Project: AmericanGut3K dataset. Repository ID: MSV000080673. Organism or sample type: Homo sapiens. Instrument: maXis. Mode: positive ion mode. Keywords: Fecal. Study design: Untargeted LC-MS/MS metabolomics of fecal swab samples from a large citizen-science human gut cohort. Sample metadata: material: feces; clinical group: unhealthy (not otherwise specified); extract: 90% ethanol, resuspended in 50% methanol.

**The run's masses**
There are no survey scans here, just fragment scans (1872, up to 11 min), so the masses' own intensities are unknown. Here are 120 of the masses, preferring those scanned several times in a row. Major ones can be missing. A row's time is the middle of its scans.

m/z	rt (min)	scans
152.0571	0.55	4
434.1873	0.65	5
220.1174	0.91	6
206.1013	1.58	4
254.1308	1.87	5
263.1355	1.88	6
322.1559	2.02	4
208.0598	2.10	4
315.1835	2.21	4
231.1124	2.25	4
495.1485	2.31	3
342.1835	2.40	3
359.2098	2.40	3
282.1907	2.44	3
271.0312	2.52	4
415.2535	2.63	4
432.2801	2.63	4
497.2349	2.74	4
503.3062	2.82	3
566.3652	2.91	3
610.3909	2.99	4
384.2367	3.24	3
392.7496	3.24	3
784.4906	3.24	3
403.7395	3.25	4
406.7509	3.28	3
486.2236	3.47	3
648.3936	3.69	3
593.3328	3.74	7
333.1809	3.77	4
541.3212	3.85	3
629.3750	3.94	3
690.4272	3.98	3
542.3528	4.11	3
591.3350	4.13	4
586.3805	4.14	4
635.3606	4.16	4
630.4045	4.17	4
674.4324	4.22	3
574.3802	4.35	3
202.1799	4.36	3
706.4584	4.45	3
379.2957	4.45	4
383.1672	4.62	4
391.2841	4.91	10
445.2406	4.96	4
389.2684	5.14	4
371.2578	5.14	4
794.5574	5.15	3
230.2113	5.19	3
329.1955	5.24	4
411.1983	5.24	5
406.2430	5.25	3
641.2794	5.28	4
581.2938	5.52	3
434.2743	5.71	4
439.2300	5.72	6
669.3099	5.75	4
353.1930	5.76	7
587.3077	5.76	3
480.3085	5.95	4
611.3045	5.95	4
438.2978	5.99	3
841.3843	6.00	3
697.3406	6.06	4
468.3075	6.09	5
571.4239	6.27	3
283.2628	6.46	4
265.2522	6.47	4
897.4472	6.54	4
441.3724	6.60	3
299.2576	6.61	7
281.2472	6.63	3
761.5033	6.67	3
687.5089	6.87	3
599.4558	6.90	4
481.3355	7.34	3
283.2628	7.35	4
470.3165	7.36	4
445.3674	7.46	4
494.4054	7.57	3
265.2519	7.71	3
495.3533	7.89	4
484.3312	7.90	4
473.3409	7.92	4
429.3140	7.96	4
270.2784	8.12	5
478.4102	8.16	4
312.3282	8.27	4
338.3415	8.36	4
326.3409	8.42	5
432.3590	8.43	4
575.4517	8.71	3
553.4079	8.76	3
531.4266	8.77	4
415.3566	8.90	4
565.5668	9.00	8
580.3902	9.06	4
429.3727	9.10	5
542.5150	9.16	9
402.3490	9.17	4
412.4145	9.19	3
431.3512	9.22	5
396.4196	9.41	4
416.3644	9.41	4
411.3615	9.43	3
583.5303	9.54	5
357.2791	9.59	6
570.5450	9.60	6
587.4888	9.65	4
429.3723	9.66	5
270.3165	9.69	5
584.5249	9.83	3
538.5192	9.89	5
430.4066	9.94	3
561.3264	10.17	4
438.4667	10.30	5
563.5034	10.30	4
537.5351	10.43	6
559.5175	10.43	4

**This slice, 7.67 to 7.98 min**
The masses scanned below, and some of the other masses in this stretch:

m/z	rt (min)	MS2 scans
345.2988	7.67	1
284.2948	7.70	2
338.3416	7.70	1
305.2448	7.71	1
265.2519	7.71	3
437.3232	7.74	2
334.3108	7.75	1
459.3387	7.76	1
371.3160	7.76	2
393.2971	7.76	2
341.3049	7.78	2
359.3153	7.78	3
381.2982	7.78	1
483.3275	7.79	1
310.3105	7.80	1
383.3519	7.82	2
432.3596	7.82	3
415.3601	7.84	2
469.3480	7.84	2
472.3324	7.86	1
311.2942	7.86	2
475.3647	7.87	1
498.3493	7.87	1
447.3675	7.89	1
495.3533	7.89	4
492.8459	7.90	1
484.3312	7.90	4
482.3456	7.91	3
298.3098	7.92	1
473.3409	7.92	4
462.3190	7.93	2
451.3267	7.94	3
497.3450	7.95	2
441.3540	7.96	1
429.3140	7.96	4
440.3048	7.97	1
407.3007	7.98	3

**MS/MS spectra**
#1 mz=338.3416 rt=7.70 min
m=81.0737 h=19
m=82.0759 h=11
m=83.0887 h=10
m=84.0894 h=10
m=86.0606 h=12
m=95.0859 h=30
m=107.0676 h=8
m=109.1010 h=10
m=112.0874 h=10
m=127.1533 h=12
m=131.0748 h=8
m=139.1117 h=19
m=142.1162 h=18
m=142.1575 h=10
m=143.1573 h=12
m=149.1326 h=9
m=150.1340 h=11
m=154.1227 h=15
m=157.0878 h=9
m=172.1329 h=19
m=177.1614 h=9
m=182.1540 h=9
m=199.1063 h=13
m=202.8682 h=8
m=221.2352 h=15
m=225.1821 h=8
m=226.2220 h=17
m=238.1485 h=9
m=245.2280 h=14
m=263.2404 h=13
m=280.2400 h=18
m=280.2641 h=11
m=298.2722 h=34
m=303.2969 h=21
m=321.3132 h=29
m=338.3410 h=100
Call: Tentative composition C22H44NO+. Much of the strong signal is not assigned to this ion.

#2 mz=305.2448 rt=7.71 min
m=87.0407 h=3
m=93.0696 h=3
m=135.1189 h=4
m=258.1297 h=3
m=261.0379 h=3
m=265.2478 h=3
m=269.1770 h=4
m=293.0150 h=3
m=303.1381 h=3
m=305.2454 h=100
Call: Ion formula C18H34NaO2+; adduct and structure open. Another ion of the same compound would help confirm this.

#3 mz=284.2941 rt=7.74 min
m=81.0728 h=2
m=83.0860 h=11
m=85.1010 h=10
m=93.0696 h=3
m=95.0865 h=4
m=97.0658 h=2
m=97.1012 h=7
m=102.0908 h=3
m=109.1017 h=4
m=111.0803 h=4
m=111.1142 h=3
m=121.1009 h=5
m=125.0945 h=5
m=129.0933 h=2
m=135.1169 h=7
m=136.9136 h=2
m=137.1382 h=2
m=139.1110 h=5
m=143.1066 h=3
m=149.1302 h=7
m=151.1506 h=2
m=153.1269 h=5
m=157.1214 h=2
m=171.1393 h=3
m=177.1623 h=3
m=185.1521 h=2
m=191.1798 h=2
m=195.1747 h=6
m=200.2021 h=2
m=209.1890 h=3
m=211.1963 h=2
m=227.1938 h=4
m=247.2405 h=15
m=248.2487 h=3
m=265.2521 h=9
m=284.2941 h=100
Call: Ion C18H38NO+, likely [M+H]+ of C18H37NO; structure open.

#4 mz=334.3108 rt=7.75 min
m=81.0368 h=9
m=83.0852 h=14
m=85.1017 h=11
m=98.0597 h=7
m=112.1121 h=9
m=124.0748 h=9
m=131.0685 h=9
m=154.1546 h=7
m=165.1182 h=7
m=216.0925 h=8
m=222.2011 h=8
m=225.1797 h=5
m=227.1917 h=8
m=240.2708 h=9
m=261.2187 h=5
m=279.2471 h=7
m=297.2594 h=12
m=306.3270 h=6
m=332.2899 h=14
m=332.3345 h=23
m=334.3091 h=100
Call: Ion formula C22H40NO+; adduct and structure open. A better scan would help confirm this.

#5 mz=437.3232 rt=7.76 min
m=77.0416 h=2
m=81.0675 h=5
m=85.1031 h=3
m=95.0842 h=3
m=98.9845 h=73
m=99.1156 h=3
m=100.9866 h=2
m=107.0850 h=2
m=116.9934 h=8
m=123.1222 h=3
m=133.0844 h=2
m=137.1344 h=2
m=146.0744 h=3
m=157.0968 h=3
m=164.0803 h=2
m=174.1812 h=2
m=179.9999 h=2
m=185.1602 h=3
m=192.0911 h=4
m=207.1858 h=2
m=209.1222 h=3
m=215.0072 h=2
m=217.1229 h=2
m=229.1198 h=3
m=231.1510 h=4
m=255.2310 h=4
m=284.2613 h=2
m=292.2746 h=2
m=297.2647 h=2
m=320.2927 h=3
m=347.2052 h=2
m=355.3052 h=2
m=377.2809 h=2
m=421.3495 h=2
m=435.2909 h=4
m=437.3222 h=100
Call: Tentative composition C24H46NaO5+. Another ion of the same compound would help confirm this.
Annotated peaks:
  m/z 437.3222 C24H46NaO5+ (precursor)
  m/z 255.2310 C16H31O2+

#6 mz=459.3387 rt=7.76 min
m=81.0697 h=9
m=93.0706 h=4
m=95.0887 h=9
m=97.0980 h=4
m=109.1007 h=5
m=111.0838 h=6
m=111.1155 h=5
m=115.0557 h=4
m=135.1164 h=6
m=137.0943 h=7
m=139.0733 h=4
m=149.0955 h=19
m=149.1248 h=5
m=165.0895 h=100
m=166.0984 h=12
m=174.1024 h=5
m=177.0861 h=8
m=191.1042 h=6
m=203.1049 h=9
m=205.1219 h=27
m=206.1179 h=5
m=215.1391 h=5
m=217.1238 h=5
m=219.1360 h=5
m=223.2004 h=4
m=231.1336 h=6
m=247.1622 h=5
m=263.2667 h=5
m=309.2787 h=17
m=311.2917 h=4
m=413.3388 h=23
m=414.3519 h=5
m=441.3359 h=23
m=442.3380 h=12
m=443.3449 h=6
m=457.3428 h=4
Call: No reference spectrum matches. Formula: undetermined. Fragments with one fitting formula: 149.0955 C10H13O+, 135.1164 C10H15+, 109.1007 C8H13+, 81.0697 C6H9+.

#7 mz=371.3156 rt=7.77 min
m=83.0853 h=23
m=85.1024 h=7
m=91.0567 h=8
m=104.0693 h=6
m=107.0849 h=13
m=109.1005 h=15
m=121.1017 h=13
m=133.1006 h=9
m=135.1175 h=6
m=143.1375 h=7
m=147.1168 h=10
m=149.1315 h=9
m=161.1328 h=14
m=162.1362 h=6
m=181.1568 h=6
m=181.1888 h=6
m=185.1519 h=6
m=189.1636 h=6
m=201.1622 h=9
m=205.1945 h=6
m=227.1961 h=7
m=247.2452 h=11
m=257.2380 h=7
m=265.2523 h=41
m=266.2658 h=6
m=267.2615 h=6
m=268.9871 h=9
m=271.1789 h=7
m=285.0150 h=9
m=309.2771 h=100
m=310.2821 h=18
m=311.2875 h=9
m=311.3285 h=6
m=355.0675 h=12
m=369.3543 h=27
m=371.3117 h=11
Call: Ion formula C22H43O4+; adduct and structure open.

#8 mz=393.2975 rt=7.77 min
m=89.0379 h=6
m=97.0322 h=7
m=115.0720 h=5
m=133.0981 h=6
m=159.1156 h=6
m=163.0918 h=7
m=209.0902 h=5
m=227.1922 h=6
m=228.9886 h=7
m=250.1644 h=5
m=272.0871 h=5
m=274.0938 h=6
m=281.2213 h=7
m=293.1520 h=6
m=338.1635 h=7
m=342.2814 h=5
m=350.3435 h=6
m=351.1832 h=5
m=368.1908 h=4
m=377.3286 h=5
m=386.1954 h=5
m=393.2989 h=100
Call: Tentative composition C22H42NaO4+. Another ion of the same compound would help confirm this.

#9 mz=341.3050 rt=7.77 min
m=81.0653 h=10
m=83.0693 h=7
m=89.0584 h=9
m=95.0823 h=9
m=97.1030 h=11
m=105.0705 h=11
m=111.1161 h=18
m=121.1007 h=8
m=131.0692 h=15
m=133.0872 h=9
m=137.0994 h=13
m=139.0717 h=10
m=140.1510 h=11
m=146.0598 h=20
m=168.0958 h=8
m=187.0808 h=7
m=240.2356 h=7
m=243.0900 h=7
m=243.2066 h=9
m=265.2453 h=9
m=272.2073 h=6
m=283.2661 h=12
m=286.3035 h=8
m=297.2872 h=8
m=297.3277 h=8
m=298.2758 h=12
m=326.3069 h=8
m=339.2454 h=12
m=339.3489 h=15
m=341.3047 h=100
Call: Tentative composition C21H41O3+.

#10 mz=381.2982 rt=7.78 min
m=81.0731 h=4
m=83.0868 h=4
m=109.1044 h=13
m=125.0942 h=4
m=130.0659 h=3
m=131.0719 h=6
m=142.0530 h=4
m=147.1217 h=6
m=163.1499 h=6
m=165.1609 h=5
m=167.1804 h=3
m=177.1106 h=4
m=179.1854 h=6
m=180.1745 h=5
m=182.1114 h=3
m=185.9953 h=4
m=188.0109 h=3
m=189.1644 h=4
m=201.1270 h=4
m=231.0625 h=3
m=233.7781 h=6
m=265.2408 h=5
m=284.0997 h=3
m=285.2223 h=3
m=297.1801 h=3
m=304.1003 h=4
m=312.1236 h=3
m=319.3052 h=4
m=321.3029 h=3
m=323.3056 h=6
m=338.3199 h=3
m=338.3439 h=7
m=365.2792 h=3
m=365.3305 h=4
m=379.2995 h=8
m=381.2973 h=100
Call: Tentative composition C23H41O4+. A better scan would help confirm this.

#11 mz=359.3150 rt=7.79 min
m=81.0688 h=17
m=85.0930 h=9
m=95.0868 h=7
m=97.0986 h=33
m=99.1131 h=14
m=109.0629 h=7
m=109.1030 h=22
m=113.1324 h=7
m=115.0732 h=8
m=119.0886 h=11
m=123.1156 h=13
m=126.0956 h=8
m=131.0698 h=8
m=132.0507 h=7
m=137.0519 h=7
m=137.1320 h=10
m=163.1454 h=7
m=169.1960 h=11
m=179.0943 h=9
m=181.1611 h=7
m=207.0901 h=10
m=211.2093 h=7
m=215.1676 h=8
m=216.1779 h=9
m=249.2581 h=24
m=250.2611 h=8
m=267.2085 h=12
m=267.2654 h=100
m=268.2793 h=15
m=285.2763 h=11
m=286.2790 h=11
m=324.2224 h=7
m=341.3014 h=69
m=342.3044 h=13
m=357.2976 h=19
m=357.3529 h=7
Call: Ion formula C21H43O4+; adduct and structure open. Much of the strong signal is not assigned to this ion.

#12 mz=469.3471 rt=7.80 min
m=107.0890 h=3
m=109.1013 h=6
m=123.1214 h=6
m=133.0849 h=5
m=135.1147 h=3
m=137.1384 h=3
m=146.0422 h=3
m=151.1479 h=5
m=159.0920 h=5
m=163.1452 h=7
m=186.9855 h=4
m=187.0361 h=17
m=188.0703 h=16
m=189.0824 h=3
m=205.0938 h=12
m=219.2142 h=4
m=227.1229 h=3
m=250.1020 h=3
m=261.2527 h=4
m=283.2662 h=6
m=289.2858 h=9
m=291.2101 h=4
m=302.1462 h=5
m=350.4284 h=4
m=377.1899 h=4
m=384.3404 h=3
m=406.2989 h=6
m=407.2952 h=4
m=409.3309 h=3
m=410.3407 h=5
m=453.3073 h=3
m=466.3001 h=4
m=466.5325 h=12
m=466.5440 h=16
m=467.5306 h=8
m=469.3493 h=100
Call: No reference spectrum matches. Formula: undetermined. Fragments with one fitting formula: 151.1479 C11H19+, 109.1013 C8H13+.

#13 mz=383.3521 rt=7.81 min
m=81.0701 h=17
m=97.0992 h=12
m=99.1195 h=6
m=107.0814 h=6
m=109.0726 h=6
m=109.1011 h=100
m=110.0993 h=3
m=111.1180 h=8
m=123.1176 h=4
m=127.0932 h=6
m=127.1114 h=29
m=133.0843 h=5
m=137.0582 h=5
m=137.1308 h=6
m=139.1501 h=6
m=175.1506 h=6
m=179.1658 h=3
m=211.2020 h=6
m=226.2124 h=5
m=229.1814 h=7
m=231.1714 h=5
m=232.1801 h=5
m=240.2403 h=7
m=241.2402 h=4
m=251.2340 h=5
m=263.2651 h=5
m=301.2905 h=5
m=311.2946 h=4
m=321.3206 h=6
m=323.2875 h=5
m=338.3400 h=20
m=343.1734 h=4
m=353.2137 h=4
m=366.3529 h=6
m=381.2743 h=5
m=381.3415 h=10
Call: Ion C24H47O3+, likely [M+H]+ of C24H46O3; structure open.
Annotated peaks:
  m/z 311.2946 C20H39O2+ loss of C4H8O
  m/z 127.1114 C8H15O+
  m/z 123.1176 C9H15+
  m/z 109.1011 C8H13+
  m/z 81.0701 C6H9+

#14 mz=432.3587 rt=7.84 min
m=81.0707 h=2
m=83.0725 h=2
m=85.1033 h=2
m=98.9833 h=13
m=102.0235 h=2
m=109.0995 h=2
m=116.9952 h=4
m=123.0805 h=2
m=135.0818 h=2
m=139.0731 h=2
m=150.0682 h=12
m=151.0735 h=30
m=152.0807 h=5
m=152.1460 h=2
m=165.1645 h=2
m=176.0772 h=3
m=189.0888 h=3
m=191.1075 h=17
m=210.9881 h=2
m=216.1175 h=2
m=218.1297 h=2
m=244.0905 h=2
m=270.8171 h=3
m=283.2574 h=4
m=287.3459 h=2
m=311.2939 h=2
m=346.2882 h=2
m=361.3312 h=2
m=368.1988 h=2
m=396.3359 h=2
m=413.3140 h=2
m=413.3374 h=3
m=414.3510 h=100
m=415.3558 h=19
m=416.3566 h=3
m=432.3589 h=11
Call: Tentative composition C26H46N3O2+. A better scan would help confirm this.

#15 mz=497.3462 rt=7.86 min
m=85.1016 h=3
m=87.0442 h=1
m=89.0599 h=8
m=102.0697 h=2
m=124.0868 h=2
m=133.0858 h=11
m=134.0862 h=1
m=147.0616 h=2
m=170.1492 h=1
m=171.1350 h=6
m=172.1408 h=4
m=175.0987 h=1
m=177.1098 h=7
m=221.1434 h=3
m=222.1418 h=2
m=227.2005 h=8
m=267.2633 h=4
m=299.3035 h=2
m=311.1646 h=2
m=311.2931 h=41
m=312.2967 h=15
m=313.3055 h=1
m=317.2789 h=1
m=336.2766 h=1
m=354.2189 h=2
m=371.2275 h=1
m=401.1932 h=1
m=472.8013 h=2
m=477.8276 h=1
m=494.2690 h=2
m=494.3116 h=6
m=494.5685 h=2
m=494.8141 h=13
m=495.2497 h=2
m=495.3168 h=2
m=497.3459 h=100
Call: Tentative composition C28H49O7+. A better scan would help confirm this.
Annotated peaks:
  m/z 497.3459 C28H49O7+ (precursor)
  m/z 311.2931 C20H39O2+
  m/z 227.2005 C14H27O2+
  m/z 85.1016 C6H13+

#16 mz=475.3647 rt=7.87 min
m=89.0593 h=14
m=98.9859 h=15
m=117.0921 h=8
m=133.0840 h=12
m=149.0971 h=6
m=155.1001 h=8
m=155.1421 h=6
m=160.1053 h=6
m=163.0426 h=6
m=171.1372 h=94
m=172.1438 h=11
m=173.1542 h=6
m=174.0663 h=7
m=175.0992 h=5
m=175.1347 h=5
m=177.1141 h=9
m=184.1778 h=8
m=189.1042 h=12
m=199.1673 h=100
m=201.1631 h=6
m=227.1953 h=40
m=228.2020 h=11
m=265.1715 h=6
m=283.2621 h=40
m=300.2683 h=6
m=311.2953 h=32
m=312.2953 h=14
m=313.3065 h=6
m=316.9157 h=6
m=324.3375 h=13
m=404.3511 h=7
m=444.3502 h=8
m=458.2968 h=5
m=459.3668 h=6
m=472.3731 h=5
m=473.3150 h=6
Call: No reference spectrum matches. Formula: undetermined. Fragments with one fitting formula: 172.1438 C8H18N3O+, 89.0593 C4H9O2+.

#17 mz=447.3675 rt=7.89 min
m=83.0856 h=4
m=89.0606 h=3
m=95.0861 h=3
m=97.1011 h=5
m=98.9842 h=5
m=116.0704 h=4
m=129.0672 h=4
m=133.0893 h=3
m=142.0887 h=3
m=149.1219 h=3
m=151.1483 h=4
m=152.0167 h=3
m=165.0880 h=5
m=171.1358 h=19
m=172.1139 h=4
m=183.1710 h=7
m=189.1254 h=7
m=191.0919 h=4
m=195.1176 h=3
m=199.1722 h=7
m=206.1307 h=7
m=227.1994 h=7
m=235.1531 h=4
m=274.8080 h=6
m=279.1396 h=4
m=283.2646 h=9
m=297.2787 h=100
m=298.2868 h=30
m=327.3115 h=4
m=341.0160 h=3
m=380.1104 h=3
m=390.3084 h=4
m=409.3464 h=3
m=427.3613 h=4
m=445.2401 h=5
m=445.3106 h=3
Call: Tentative composition C25H51O6+.
Annotated peaks:
  m/z 297.2787 C19H37O2+
  m/z 227.1994 C14H27O2+
  m/z 97.1011 C7H13+

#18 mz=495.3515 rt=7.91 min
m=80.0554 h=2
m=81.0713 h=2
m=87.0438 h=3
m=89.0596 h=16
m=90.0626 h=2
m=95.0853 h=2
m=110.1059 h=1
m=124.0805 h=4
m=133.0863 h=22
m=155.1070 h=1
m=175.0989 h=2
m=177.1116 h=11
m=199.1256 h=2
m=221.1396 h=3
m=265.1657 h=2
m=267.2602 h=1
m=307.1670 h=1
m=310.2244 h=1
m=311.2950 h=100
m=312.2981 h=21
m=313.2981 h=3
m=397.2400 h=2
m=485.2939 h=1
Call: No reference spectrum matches. Candidate ion formulas, none certain: C25H51O9+, score 0.31. Fragments with one fitting formula: 89.0596 C4H9O2+. Possible markers: 89.0596 (polyethylene glycol unit).

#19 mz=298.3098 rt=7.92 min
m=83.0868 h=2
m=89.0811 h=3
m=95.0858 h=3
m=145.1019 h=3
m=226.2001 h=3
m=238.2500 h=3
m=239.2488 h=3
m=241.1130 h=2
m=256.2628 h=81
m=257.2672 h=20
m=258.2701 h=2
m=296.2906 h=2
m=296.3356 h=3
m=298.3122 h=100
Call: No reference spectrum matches. Candidate ion formulas, none certain: C19H40NO+, score 0.56. The first would be C19H39NO as [M+H]+. Neutral losses: C3H6 to 256.2628.

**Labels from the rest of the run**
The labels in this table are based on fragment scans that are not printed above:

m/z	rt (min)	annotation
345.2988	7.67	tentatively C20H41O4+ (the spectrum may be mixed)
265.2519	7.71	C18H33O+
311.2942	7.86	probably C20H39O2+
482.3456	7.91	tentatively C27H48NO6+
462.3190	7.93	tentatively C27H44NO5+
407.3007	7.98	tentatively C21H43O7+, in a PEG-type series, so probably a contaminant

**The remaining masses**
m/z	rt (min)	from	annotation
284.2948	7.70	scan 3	probably C18H37NO [M+H]+
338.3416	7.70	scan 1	tentatively C22H44NO+ (the spectrum may be mixed)
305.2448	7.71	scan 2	probably C18H34NaO2+
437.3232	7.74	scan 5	tentatively C24H46NaO5+
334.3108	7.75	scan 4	probably C22H40NO+
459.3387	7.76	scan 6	unassigned
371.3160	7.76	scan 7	probably C22H43O4+
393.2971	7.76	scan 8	tentatively C22H42NaO4+
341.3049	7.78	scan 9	tentatively C21H41O3+
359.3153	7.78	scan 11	probably C21H43O4+ (the spectrum may be mixed)
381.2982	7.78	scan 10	tentatively C23H41O4+
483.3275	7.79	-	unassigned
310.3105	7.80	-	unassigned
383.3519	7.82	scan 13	probably C24H46O3 [M+H]+
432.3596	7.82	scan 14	tentatively C26H46N3O2+
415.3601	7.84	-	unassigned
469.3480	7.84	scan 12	unassigned
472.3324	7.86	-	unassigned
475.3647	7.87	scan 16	unassigned
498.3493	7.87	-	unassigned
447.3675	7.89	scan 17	tentatively C25H51O6+
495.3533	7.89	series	likely an ethoxylated polymer, in a series with steps of C2H4O
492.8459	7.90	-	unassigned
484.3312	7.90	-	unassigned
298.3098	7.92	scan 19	unassigned
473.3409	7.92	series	likely an ethoxylated polymer, in a series with steps of C2H4O
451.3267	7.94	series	likely an ethoxylated polymer, in a series with steps of C2H4O
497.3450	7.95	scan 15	tentatively C28H49O7+
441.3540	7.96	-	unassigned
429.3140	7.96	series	likely an ethoxylated polymer, in a series with steps of C2H4O
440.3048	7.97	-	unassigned